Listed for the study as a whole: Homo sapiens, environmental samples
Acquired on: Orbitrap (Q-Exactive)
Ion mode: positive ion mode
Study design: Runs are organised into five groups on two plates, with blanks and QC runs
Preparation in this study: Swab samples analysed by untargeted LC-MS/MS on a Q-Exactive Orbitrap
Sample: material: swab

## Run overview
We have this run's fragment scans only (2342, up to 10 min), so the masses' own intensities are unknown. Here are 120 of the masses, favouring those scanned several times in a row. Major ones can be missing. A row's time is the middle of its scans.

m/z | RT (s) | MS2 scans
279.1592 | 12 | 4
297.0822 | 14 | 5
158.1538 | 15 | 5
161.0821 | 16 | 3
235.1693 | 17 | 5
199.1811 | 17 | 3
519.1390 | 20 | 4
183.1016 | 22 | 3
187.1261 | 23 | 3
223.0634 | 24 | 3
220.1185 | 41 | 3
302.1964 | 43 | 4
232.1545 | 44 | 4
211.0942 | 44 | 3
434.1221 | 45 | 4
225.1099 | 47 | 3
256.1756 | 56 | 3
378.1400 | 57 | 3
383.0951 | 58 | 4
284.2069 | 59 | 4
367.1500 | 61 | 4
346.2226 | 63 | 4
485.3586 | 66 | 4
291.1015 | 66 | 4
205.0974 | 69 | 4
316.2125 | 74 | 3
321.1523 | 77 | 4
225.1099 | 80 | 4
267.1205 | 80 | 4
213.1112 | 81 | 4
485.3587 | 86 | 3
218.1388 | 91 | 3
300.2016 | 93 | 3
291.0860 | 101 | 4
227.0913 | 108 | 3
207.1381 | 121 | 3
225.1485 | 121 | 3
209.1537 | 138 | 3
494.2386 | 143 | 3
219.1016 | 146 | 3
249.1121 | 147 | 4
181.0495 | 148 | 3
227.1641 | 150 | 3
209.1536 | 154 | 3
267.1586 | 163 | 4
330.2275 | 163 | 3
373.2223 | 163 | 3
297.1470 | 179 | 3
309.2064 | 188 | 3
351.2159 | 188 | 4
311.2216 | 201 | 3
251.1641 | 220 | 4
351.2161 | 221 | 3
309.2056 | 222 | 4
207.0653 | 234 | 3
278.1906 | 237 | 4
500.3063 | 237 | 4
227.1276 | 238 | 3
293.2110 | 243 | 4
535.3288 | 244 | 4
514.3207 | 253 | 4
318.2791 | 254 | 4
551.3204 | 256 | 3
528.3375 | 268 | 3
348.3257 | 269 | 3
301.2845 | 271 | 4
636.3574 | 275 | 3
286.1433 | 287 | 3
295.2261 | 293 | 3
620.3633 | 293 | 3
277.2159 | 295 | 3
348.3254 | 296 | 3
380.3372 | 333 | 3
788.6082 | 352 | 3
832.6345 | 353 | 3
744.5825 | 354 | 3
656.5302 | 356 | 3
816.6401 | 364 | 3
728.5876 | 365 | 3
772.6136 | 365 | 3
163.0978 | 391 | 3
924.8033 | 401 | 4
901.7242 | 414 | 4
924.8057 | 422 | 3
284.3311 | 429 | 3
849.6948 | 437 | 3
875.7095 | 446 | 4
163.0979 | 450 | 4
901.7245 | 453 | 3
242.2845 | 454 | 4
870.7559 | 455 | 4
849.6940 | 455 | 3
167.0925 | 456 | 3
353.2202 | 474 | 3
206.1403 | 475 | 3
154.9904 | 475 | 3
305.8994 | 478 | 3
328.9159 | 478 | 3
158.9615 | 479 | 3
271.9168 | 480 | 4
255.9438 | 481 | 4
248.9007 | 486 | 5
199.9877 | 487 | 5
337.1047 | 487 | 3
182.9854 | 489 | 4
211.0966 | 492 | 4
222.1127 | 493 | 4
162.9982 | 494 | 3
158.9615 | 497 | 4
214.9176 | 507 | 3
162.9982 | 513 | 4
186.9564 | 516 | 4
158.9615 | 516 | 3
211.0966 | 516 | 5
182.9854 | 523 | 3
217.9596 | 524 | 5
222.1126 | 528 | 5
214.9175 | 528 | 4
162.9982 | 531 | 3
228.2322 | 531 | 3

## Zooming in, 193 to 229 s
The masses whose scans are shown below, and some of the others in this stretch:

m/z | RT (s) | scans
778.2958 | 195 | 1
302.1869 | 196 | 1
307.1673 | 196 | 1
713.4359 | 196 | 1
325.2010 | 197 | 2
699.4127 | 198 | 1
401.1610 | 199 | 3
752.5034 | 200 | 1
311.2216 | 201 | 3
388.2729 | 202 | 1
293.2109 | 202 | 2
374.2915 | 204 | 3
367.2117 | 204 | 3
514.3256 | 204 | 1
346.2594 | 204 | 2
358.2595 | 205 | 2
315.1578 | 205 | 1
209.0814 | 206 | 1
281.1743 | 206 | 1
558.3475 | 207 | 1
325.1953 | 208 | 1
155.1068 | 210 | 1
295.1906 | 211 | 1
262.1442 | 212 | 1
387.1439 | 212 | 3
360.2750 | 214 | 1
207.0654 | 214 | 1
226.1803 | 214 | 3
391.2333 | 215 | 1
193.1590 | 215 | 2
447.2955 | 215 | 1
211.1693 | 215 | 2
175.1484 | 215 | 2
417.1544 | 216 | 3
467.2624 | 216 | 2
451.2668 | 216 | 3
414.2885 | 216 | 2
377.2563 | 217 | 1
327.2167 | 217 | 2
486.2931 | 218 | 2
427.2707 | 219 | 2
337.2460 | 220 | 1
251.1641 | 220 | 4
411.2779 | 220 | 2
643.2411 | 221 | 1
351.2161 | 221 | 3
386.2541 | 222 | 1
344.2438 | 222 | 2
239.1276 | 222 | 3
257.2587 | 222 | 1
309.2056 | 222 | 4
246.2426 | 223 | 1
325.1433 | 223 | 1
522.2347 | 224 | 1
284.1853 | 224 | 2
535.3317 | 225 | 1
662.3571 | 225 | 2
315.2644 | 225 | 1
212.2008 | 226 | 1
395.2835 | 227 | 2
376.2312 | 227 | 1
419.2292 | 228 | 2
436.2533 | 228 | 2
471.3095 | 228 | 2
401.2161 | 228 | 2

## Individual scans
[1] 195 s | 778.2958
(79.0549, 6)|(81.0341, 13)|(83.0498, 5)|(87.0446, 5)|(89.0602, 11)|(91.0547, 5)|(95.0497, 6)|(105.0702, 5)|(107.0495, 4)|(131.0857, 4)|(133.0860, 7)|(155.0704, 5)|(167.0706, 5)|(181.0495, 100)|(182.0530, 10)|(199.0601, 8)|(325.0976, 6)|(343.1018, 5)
Best ion formula, uncertain: C37H48NO17+. This ion alone may not settle the call. Estimated probability 0.62.
Assigned peaks:
  343.1018 = C15H19O9+
  199.0601 = C9H11O5+
  181.0495 = C9H9O4+
  167.0706 = C9H11O3+
  155.0704 = C8H11O3+
  107.0495 = C7H7O+
  105.0702 = C8H9+
  95.0497 = C6H7O+
  91.0547 = C7H7+
  89.0602 = C4H9O2+
  87.0446 = C4H7O2+
  83.0498 = C5H7O+
  81.0341 = C5H5O+
  79.0549 = C6H7+

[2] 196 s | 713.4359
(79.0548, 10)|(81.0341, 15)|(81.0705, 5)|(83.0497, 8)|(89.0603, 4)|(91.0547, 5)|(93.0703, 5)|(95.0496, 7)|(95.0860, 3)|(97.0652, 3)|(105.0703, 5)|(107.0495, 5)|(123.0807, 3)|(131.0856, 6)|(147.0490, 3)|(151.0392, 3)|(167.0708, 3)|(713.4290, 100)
Small ions: 131.0856 C10H11+, 123.0807 C8H11O+, 107.0495 C7H7O+, 105.0703 C8H9+, 97.0652 C6H9O+, 95.0860 C7H11+, 95.0496 C6H7O+, 93.0703 C7H9+, 91.0547 C7H7+, 89.0603 C4H9O2+, 83.0497 C5H7O+, 81.0705 C6H9+, 81.0341 C5H5O+, 79.0548 C6H7+. Formula: undetermined. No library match.

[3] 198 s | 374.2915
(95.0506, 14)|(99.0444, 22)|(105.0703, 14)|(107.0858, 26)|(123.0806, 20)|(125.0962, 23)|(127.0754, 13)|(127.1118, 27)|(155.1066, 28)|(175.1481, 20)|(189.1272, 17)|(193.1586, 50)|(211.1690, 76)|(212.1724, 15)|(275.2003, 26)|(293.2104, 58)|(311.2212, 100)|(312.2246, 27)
Best ion formula, uncertain: C20H40NO5+. This scan alone may not settle the call. Estimated probability 0.82.
Assigned peaks:
  311.2212 = C18H31O4+
  293.2104 = C18H29O3+
  275.2003 = C18H27O2+
  211.1690 = C13H23O2+
  193.1586 = C13H21O+
  189.1272 = C13H17O+
  175.1481 = C13H19+
  155.1066 = C9H15O2+
  127.1118 = C8H15O+
  127.0754 = C7H11O2+
  125.0962 = C8H13O+
  123.0806 = C8H11O+
  107.0858 = C8H11+
  105.0703 = C8H9+
  99.0444 = C5H7O2+

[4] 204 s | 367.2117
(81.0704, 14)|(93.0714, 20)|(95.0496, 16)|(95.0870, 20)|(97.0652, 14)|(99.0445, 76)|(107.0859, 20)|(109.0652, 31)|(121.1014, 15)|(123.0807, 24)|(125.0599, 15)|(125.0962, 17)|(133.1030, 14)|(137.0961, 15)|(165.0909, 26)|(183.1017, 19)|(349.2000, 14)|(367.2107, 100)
Best ion formula, uncertain: C20H31O6+. Estimated probability 0.67.
Assigned peaks:
  367.2107 = C20H31O6+ precursor
  349.2000 = C20H29O5+ loss of H2O
  183.1017 = C10H15O3+
  165.0909 = C10H13O2+
  137.0961 = C9H13O+
  125.0962 = C8H13O+
  125.0599 = C7H9O2+
  123.0807 = C8H11O+
  121.1014 = C9H13+
  109.0652 = C7H9O+
  107.0859 = C8H11+
  99.0445 = C5H7O2+
  97.0652 = C6H9O+
  95.0496 = C6H7O+
  81.0704 = C6H9+

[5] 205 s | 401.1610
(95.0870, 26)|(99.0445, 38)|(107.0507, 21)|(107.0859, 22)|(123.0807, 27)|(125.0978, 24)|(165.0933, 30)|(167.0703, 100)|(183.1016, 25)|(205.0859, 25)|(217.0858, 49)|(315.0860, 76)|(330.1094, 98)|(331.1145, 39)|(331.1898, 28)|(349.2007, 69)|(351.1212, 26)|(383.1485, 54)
Best ion formula, uncertain: C22H25O7+. Estimated probability 0.57.
Assigned peaks:
  383.1485 = C22H23O6+ loss of H2O
  330.1094 = C18H18O6+•
  315.0860 = C17H15O6+ loss of C5H10O
  217.0858 = C13H13O3+
  205.0859 = C12H13O3+
  183.1016 = C10H15O3+
  167.0703 = C9H11O3+
  123.0807 = C8H11O+
  107.0859 = C8H11+
  99.0445 = C5H7O2+

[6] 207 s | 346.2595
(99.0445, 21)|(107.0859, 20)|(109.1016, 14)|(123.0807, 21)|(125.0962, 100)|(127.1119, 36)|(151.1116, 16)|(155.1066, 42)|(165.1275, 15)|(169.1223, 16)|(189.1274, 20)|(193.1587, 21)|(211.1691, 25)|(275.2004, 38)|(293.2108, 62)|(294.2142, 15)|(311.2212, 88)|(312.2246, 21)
Likely formula C18H32O5 ([M+NH4]+, ion C18H36NO5+). Estimated probability 0.90.
Assigned peaks:
  311.2212 = C18H31O4+ loss of H2O + NH3
  293.2108 = C18H29O3+ loss of 2 H2O + NH3
  275.2004 = C18H27O2+
  211.1691 = C13H23O2+
  189.1274 = C13H17O+
  169.1223 = C10H17O2+
  165.1275 = C11H17O+
  155.1066 = C9H15O2+
  151.1116 = C10H15O+
  127.1119 = C8H15O+
  125.0962 = C8H13O+
  123.0807 = C8H11O+
  109.1016 = C8H13+
  107.0859 = C8H11+
  99.0445 = C5H7O2+

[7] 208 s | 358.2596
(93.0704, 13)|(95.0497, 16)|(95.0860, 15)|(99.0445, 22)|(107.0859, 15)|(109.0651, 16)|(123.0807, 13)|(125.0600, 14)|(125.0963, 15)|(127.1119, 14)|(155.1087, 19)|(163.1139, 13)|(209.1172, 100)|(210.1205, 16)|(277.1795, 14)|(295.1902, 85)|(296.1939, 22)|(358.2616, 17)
Likely formula C19H32O5 ([M+NH4]+, ion C19H36NO5+). This scan alone may not settle the call. Estimated probability 0.71.
Assigned peaks:
  358.2616 = C19H36NO5+ precursor
  295.1902 = C17H27O4+
  277.1795 = C17H25O3+
  127.1119 = C8H15O+
  125.0963 = C8H13O+
  125.0600 = C7H9O2+
  123.0807 = C8H11O+
  109.0651 = C7H9O+
  107.0859 = C8H11+
  99.0445 = C5H7O2+
  95.0860 = C7H11+
  95.0497 = C6H7O+
  93.0704 = C7H9+

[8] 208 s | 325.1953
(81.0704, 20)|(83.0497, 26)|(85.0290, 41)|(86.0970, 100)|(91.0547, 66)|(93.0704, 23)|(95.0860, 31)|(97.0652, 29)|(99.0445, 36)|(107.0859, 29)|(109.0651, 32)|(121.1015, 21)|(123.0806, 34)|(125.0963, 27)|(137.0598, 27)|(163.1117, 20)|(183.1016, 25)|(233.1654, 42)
Small ions: 125.0963 C8H13O+, 123.0806 C8H11O+, 121.1015 C9H13+, 109.0651 C7H9O+, 107.0859 C8H11+, 99.0445 C5H7O2+, 97.0652 C6H9O+, 95.0860 C7H11+, 93.0704 C7H9+, 91.0547 C7H7+, 86.0970 C5H12N+, 85.0290 C4H5O2+, 83.0497 C5H7O+, 81.0704 C6H9+. Formula candidates: C17H29N2O2S+, score 0.13. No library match.

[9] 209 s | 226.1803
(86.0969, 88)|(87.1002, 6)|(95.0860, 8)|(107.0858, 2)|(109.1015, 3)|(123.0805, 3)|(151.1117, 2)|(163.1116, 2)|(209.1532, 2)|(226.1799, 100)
Likely formula C13H23NO2 ([M+H]+, ion C13H24NO2+). Estimated probability 0.72.
Assigned peaks:
  226.1799 = C13H24NO2+ precursor
  95.0860 = C7H11+
  86.0969 = C5H12N+

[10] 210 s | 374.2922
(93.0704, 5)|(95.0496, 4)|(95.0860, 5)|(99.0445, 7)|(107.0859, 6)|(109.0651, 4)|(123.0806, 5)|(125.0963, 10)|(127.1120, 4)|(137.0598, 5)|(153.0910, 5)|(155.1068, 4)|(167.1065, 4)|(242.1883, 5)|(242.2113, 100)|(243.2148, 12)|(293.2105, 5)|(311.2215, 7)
Best ion formula, uncertain: C20H40NO5+. This scan alone may not settle the call. Estimated probability 0.83.
Assigned peaks:
  311.2215 = C18H31O4+
  293.2105 = C18H29O3+
  242.2113 = C14H28NO2+
  167.1065 = C10H15O2+
  155.1068 = C9H15O2+
  153.0910 = C9H13O2+
  137.0598 = C8H9O2+
  125.0963 = C8H13O+
  123.0806 = C8H11O+
  107.0859 = C8H11+
  99.0445 = C5H7O2+
  95.0860 = C7H11+
  95.0496 = C6H7O+
  93.0704 = C7H9+

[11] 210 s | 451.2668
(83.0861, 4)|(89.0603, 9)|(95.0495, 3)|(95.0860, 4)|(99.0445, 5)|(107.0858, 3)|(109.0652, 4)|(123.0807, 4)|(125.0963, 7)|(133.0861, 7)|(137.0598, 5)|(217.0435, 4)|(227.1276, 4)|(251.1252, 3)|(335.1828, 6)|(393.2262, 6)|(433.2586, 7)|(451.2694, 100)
Mass differences fit H2O to 433.2586. Formula candidates: C23H40NaO7+, score 0.62. The first would be C23H40O7 as [M+Na]+. Assuming C23H40NaO7+: peaks explained: 433.2586 C23H38NaO6+, 335.1828 C17H28NaO5+, 251.1252 C12H20NaO4+, 227.1276 C12H19O4+, 137.0598 C8H9O2+, 125.0963 C8H13O+, 123.0807 C8H11O+, 109.0652 C7H9O+, 107.0858 C8H11+, 99.0445 C5H7O2+, 95.0860 C7H11+, 95.0495 C6H7O+, 89.0603 C4H9O2+, 83.0861 C6H11+. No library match.

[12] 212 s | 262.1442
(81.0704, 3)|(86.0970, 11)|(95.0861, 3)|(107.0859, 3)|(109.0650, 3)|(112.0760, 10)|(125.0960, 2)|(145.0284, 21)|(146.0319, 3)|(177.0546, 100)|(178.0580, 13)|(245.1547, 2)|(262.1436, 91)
Tentatively COc1cc(C=CC(=O)N2CCCCC2)ccc1O (C15H19NO3, [M+H]+). Estimated probability 0.57.
Possible structures for C15H19NO3 [M+H]+ (probability):
  COc1cc(C=CC(=O)N2CCCCC2)ccc1O 0.57
  something else 0.43
Assigned peaks:
  262.1436 = C15H20NO3+ precursor
  177.0546 = C10H9O3+ loss of C5H11N
  145.0284 = C9H5O2+
  112.0760 = C6H10NO+
  86.0970 = C5H12N+

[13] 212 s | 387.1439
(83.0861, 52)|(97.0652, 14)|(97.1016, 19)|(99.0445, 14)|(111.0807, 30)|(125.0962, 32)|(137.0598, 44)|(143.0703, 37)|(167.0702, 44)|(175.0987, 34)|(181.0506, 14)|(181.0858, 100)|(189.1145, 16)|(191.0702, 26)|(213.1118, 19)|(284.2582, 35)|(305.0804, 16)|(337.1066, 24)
Likely formula C21H22O7 ([M+H]+, ion C21H23O7+). Estimated probability 0.76.
Assigned peaks:
  337.1066 = C20H17O5+
  305.0804 = C19H13O4+
  213.1118 = C11H17O4+
  191.0702 = C11H11O3+
  181.0858 = C10H13O3+
  181.0506 = C9H9O4+
  167.0702 = C9H11O3+
  143.0703 = C7H11O3+
  137.0598 = C8H9O2+
  125.0962 = C8H13O+
  111.0807 = C7H11O+
  99.0445 = C5H7O2+
  97.1016 = C7H13+
  97.0652 = C6H9O+
  83.0861 = C6H11+

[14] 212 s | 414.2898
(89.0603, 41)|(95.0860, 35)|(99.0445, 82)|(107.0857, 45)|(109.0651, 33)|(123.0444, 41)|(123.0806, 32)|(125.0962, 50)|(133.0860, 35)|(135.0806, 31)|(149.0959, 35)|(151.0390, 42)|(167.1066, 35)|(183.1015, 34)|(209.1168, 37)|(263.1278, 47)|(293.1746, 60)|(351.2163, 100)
Small ions: 123.0806 C8H11O+, 123.0444 C7H7O2+, 109.0651 C7H9O+, 107.0857 C8H11+, 99.0445 C5H7O2+, 95.0860 C7H11+, 89.0603 C4H9O2+. Formula: undetermined. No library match.

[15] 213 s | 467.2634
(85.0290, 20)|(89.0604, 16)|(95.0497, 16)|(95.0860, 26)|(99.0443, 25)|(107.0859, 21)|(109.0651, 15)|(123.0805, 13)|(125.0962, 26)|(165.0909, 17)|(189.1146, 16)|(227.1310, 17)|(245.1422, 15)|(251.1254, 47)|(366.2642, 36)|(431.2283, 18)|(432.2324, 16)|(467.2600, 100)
Likely formula C23H40O8 ([M+Na]+, ion C23H40NaO8+). This scan alone may not settle the call. Estimated probability 0.77.
Assigned peaks:
  467.2600 = C23H40NaO8+ precursor
  251.1254 = C12H20NaO4+
  165.0909 = C10H13O2+
  125.0962 = C8H13O+
  123.0805 = C8H11O+
  109.0651 = C7H9O+
  107.0859 = C8H11+
  99.0443 = C5H7O2+
  95.0860 = C7H11+
  95.0497 = C6H7O+
  89.0604 = C4H9O2+
  85.0290 = C4H5O2+

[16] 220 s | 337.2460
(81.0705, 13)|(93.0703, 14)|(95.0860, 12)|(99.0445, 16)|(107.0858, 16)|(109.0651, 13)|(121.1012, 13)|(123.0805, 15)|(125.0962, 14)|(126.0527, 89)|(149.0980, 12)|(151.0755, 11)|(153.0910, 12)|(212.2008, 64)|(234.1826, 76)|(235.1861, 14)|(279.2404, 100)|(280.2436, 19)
Small ions: 121.1012 C9H13+, 109.0651 C7H9O+, 107.0858 C8H11+, 99.0445 C5H7O2+, 95.0860 C7H11+, 93.0703 C7H9+, 81.0705 C6H9+. Formula: undetermined. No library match.

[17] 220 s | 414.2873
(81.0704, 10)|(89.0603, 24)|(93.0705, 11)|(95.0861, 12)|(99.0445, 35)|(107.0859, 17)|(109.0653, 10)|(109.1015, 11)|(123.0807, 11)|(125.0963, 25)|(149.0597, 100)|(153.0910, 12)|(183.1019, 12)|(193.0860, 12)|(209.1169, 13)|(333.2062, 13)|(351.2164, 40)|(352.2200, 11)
Best ion formula, uncertain: C22H40NO6+. Estimated probability 0.62.
Assigned peaks:
  351.2164 = C20H31O5+
  333.2062 = C20H29O4+
  209.1169 = C12H17O3+
  193.0860 = C11H13O3+
  183.1019 = C10H15O3+
  153.0910 = C9H13O2+
  149.0597 = C9H9O2+
  125.0963 = C8H13O+
  123.0807 = C8H11O+
  109.1015 = C8H13+
  109.0653 = C7H9O+
  107.0859 = C8H11+
  99.0445 = C5H7O2+
  95.0861 = C7H11+
  93.0705 = C7H9+
  81.0704 = C6H9+

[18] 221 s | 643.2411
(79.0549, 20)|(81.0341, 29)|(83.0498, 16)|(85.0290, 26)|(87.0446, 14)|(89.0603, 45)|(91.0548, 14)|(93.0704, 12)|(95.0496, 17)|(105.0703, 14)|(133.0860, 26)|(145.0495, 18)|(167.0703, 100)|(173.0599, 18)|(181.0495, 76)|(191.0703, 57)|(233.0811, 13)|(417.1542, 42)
Likely formula C33H38O13 ([M+H]+, ion C33H39O13+). Estimated probability 0.86.
Assigned peaks:
  417.1542 = C22H25O8+
  233.0811 = C13H13O4+
  191.0703 = C11H11O3+
  181.0495 = C9H9O4+
  173.0599 = C11H9O2+
  167.0703 = C9H11O3+
  145.0495 = C6H9O4+
  105.0703 = C8H9+
  95.0496 = C6H7O+
  93.0704 = C7H9+
  91.0548 = C7H7+
  89.0603 = C4H9O2+
  87.0446 = C4H7O2+
  85.0290 = C4H5O2+
  83.0498 = C5H7O+
  81.0341 = C5H5O+
  79.0549 = C6H7+

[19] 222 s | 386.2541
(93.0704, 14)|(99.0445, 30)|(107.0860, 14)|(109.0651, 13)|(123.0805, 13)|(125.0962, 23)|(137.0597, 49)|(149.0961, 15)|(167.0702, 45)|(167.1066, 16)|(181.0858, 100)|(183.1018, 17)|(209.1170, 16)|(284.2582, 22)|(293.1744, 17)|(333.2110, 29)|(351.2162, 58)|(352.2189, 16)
Composition C20H36NO6+; not identified further. This scan alone may not settle the call. Estimated probability 0.96.
Assigned peaks:
  351.2162 = C20H31O5+ loss of H2O + NH3
  293.1744 = C17H25O4+
  284.2582 = C17H34NO2+
  209.1170 = C12H17O3+
  183.1018 = C10H15O3+
  181.0858 = C10H13O3+
  167.1066 = C10H15O2+
  167.0702 = C9H11O3+
  149.0961 = C10H13O+
  137.0597 = C8H9O2+
  125.0962 = C8H13O+
  123.0805 = C8H11O+
  109.0651 = C7H9O+
  107.0860 = C8H11+
  99.0445 = C5H7O2+
  93.0704 = C7H9+

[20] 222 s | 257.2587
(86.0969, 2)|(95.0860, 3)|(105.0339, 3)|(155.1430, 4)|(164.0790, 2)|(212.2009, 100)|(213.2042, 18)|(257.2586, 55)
[M+H]+ of C15H32N2O, probably N-[3-(dimethylamino)propyl]decanamide, CCCCCCCCCC(=O)NCCCN(C)C. Estimated probability 0.79.
Possible structures for C15H32N2O [M+H]+ (probability):
  N-[3-(dimethylamino)propyl]decanamide, CCCCCCCCCC(=O)NCCCN(C)C 0.79
  something else 0.21
Assigned peaks:
  257.2586 = C15H33N2O+ precursor
  212.2009 = C13H26NO+ loss of C2H7N

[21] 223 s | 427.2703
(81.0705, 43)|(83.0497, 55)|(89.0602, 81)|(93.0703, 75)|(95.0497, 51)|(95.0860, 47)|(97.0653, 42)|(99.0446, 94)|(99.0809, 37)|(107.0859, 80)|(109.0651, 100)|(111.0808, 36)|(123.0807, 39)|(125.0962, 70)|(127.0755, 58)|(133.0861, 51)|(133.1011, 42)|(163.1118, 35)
Small ions: 123.0807 C8H11O+, 111.0808 C7H11O+, 109.0651 C7H9O+, 107.0859 C8H11+, 99.0809 C6H11O+, 99.0446 C5H7O2+, 97.0653 C6H9O+, 95.0860 C7H11+, 95.0497 C6H7O+, 93.0703 C7H9+, 89.0602 C4H9O2+, 83.0497 C5H7O+, 81.0705 C6H9+. Formula candidates: C23H39O7+, score 0.49. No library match. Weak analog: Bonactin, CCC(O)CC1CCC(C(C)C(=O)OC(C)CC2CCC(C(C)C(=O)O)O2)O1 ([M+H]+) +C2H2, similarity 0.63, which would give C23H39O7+.

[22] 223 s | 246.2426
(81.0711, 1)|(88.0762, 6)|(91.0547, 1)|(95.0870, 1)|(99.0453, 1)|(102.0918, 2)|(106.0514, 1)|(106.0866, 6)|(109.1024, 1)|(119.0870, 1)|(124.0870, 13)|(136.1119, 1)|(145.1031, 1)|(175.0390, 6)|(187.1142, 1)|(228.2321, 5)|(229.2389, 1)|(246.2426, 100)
Best ion formula, uncertain: C14H32NO2+.

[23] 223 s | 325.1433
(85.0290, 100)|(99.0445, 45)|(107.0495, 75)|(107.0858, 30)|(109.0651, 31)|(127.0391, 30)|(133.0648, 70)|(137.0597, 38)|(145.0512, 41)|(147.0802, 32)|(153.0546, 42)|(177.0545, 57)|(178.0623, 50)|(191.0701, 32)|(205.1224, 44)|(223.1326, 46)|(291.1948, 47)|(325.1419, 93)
Formula candidates: C20H21O4+, score 0.90. Assuming C20H21O4+: peaks explained: 205.1224 C13H17O2+, 191.0701 C11H11O3+, 177.0545 C10H9O3+, 153.0546 C8H9O3+, 147.0802 C10H11O+, 137.0597 C8H9O2+, 133.0648 C9H9O+, 127.0391 C6H7O3+, 109.0651 C7H9O+, 107.0858 C8H11+, 107.0495 C7H7O+, 99.0445 C5H7O2+, 85.0290 C4H5O2+. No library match.

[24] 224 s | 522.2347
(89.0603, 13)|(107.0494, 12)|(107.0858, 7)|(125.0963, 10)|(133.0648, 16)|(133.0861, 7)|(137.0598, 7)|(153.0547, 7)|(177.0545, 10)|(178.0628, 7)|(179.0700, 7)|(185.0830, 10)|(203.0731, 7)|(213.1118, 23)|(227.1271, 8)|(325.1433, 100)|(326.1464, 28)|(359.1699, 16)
Likely formula C26H32O10 ([M+NH4]+, ion C26H36NO10+). This scan alone may not settle the call. Estimated probability 0.77.
Possible structures for C26H32O10 [M+NH4]+ (probability):
  Myricatomentoside I, COc1c2ccc(c1OC1OC(CO)C(O)C(O)C1O)CCCCC(=O)CCc1ccc(O)c(c1)O2 0.13
  COc1cc2ccc1Oc1cc(ccc1O)CCC(OC1OC(CO)C(O)C(O)C1O)CC(=O)CC2 0.05
  something else 0.82
Assigned peaks:
  359.1699 = C17H27O8+
  325.1433 = C20H21O4+
  227.1271 = C12H19O4+
  213.1118 = C11H17O4+
  185.0830 = C12H11NO+•
  179.0700 = C10H11O3+
  177.0545 = C10H9O3+
  153.0547 = C8H9O3+
  137.0598 = C8H9O2+
  133.0648 = C9H9O+
  125.0963 = C8H13O+
  107.0858 = C8H11+
  107.0494 = C7H7O+
  89.0603 = C4H9O2+

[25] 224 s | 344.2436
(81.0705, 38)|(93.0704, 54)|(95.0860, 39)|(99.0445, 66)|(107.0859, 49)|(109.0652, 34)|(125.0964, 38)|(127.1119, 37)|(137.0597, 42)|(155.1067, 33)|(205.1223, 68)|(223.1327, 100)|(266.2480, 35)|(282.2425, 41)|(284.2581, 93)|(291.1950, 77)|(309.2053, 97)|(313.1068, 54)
Composition C18H34NO5+; not identified further. Estimated probability 0.96.
Assigned peaks:
  309.2053 = C18H29O4+ loss of H2O + NH3
  291.1950 = C18H27O3+ loss of 2 H2O + NH3
  282.2425 = C17H32NO2+ loss of CH2O3
  266.2480 = C17H32NO+ loss of CH2O4
  155.1067 = C9H15O2+
  137.0597 = C8H9O2+
  127.1119 = C8H15O+
  125.0964 = C8H13O+
  109.0652 = C7H9O+
  107.0859 = C8H11+
  99.0445 = C5H7O2+
  95.0860 = C7H11+
  93.0704 = C7H9+
  81.0705 = C6H9+

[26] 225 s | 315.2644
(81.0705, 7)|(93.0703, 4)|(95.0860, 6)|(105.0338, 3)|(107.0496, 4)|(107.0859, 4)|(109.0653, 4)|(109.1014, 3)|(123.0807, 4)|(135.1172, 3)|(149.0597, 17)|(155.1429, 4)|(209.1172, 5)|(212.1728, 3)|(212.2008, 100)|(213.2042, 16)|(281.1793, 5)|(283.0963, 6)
Tentatively 2-[3-(decanoylamino)propyl-dimethylazaniumyl]acetate, CCCCCCCCCC(=O)NCCC[N+](C)(C)CC(=O)[O-] (C17H34N2O3, [M+H]+). Estimated probability 0.65.
Possible structures for C17H34N2O3 [M+H]+ (probability):
  2-[3-(decanoylamino)propyl-dimethylazaniumyl]acetate, CCCCCCCCCC(=O)NCCC[N+](C)(C)CC(=O)[O-] 0.65
  something else 0.35
Assigned peaks:
  212.2008 = C13H26NO+
  149.0597 = C9H9O2+
  123.0807 = C8H11O+
  95.0860 = C7H11+
  81.0705 = C6H9+

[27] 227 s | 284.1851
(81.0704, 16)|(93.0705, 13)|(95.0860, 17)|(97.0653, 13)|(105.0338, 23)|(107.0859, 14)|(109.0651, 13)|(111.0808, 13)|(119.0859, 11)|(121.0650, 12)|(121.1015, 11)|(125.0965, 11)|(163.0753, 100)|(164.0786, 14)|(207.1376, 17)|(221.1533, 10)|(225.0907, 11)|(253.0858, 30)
Best ion formula, uncertain: C15H26NO4+. Estimated probability 0.83.
Assigned peaks:
  221.1533 = C14H21O2+ loss of CH5NO2
  207.1376 = C13H19O2+ loss of C2H7NO2
  125.0965 = C8H13O+
  121.1015 = C9H13+
  121.0650 = C8H9O+
  119.0859 = C9H11+
  111.0808 = C7H11O+
  109.0651 = C7H9O+
  107.0859 = C8H11+
  105.0338 = C7H5O+
  97.0653 = C6H9O+
  95.0860 = C7H11+
  93.0705 = C7H9+
  81.0704 = C6H9+

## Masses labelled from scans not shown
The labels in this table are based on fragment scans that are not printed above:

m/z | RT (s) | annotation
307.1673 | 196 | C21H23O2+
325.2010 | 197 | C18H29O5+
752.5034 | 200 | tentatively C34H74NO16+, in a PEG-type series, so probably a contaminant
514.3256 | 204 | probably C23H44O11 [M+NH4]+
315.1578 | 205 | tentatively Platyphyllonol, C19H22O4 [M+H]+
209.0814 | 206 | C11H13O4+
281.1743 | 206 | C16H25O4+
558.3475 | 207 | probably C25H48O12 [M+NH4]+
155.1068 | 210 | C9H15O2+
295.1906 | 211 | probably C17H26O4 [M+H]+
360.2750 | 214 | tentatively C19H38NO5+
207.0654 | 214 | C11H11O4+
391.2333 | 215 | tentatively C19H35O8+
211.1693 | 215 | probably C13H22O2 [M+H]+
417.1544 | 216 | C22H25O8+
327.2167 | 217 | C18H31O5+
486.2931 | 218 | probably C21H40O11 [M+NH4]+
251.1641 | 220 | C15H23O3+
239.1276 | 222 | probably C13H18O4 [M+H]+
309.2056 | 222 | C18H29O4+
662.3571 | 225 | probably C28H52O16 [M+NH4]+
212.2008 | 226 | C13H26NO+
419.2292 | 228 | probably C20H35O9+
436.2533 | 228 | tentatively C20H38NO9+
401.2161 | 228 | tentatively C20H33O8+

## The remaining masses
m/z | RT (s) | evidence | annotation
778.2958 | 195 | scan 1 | tentatively C37H48NO17+
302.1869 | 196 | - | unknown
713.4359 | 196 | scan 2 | unknown
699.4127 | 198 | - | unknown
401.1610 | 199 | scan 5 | tentatively C22H25O7+
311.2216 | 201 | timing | probably [M+H-H2O]+ of the molecule that gives 346.2594 (C18H32O5)
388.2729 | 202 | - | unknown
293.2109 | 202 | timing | probably [M+H-2H2O]+ of the molecule that gives 346.2594 (C18H32O5)
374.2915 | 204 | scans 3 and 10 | tentatively C20H40NO5+
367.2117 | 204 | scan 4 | tentatively C20H31O6+
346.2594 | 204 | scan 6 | probably C18H32O5 [M+NH4]+
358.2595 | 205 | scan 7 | probably C19H32O5 [M+NH4]+
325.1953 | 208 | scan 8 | unknown
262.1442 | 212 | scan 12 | tentatively COc1cc(C=CC(=O)N2CCCCC2)ccc1O, C15H19NO3 [M+H]+
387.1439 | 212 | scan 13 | probably C21H22O7 [M+H]+
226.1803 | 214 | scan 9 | probably C13H23NO2 [M+H]+
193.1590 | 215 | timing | probably [M+H-H2O]+ of the molecule that gives 211.1693 (C13H22O2)
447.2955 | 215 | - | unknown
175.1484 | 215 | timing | probably [M+H-2H2O]+ of the molecule that gives 211.1693 (C13H22O2)
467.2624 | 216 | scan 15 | probably C23H40O8 [M+Na]+
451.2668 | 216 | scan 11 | unknown
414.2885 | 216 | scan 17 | tentatively C22H40NO6+
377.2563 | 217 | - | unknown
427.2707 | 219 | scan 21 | unknown
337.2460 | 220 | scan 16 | unknown
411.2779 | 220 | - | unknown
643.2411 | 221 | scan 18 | probably C33H38O13 [M+H]+
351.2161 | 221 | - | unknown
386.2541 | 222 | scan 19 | probably C20H36NO6+
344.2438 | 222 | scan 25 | C18H34NO5+
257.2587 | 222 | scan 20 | likely N-[3-(dimethylamino)propyl]decanamide, C15H32N2O [M+H]+, usually a lab contaminant
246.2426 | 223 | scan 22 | tentatively C14H32NO2+
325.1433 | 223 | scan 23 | unknown
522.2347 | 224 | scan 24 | probably C26H32O10 [M+NH4]+
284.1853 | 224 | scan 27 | tentatively C15H26NO4+
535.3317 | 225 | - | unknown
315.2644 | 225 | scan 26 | tentatively 2-[3-(decanoylamino)propyl-dimethylazaniumyl]acetate, C17H34N2O3 [M+H]+, usually a lab contaminant
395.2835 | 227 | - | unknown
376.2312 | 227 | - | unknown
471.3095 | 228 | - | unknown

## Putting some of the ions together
- At 204 s, 3 masses probably come from one molecule, C18H32O5: 346.2594 [M+NH4]+, 311.2216 [M+H-H2O]+ and 293.2109 [M+H-2H2O]+.
- At 215 s, 3 masses probably come from one molecule, C13H22O2: 211.1693 [M+H]+, 193.1590 [M+H-H2O]+ and 175.1484 [M+H-2H2O]+.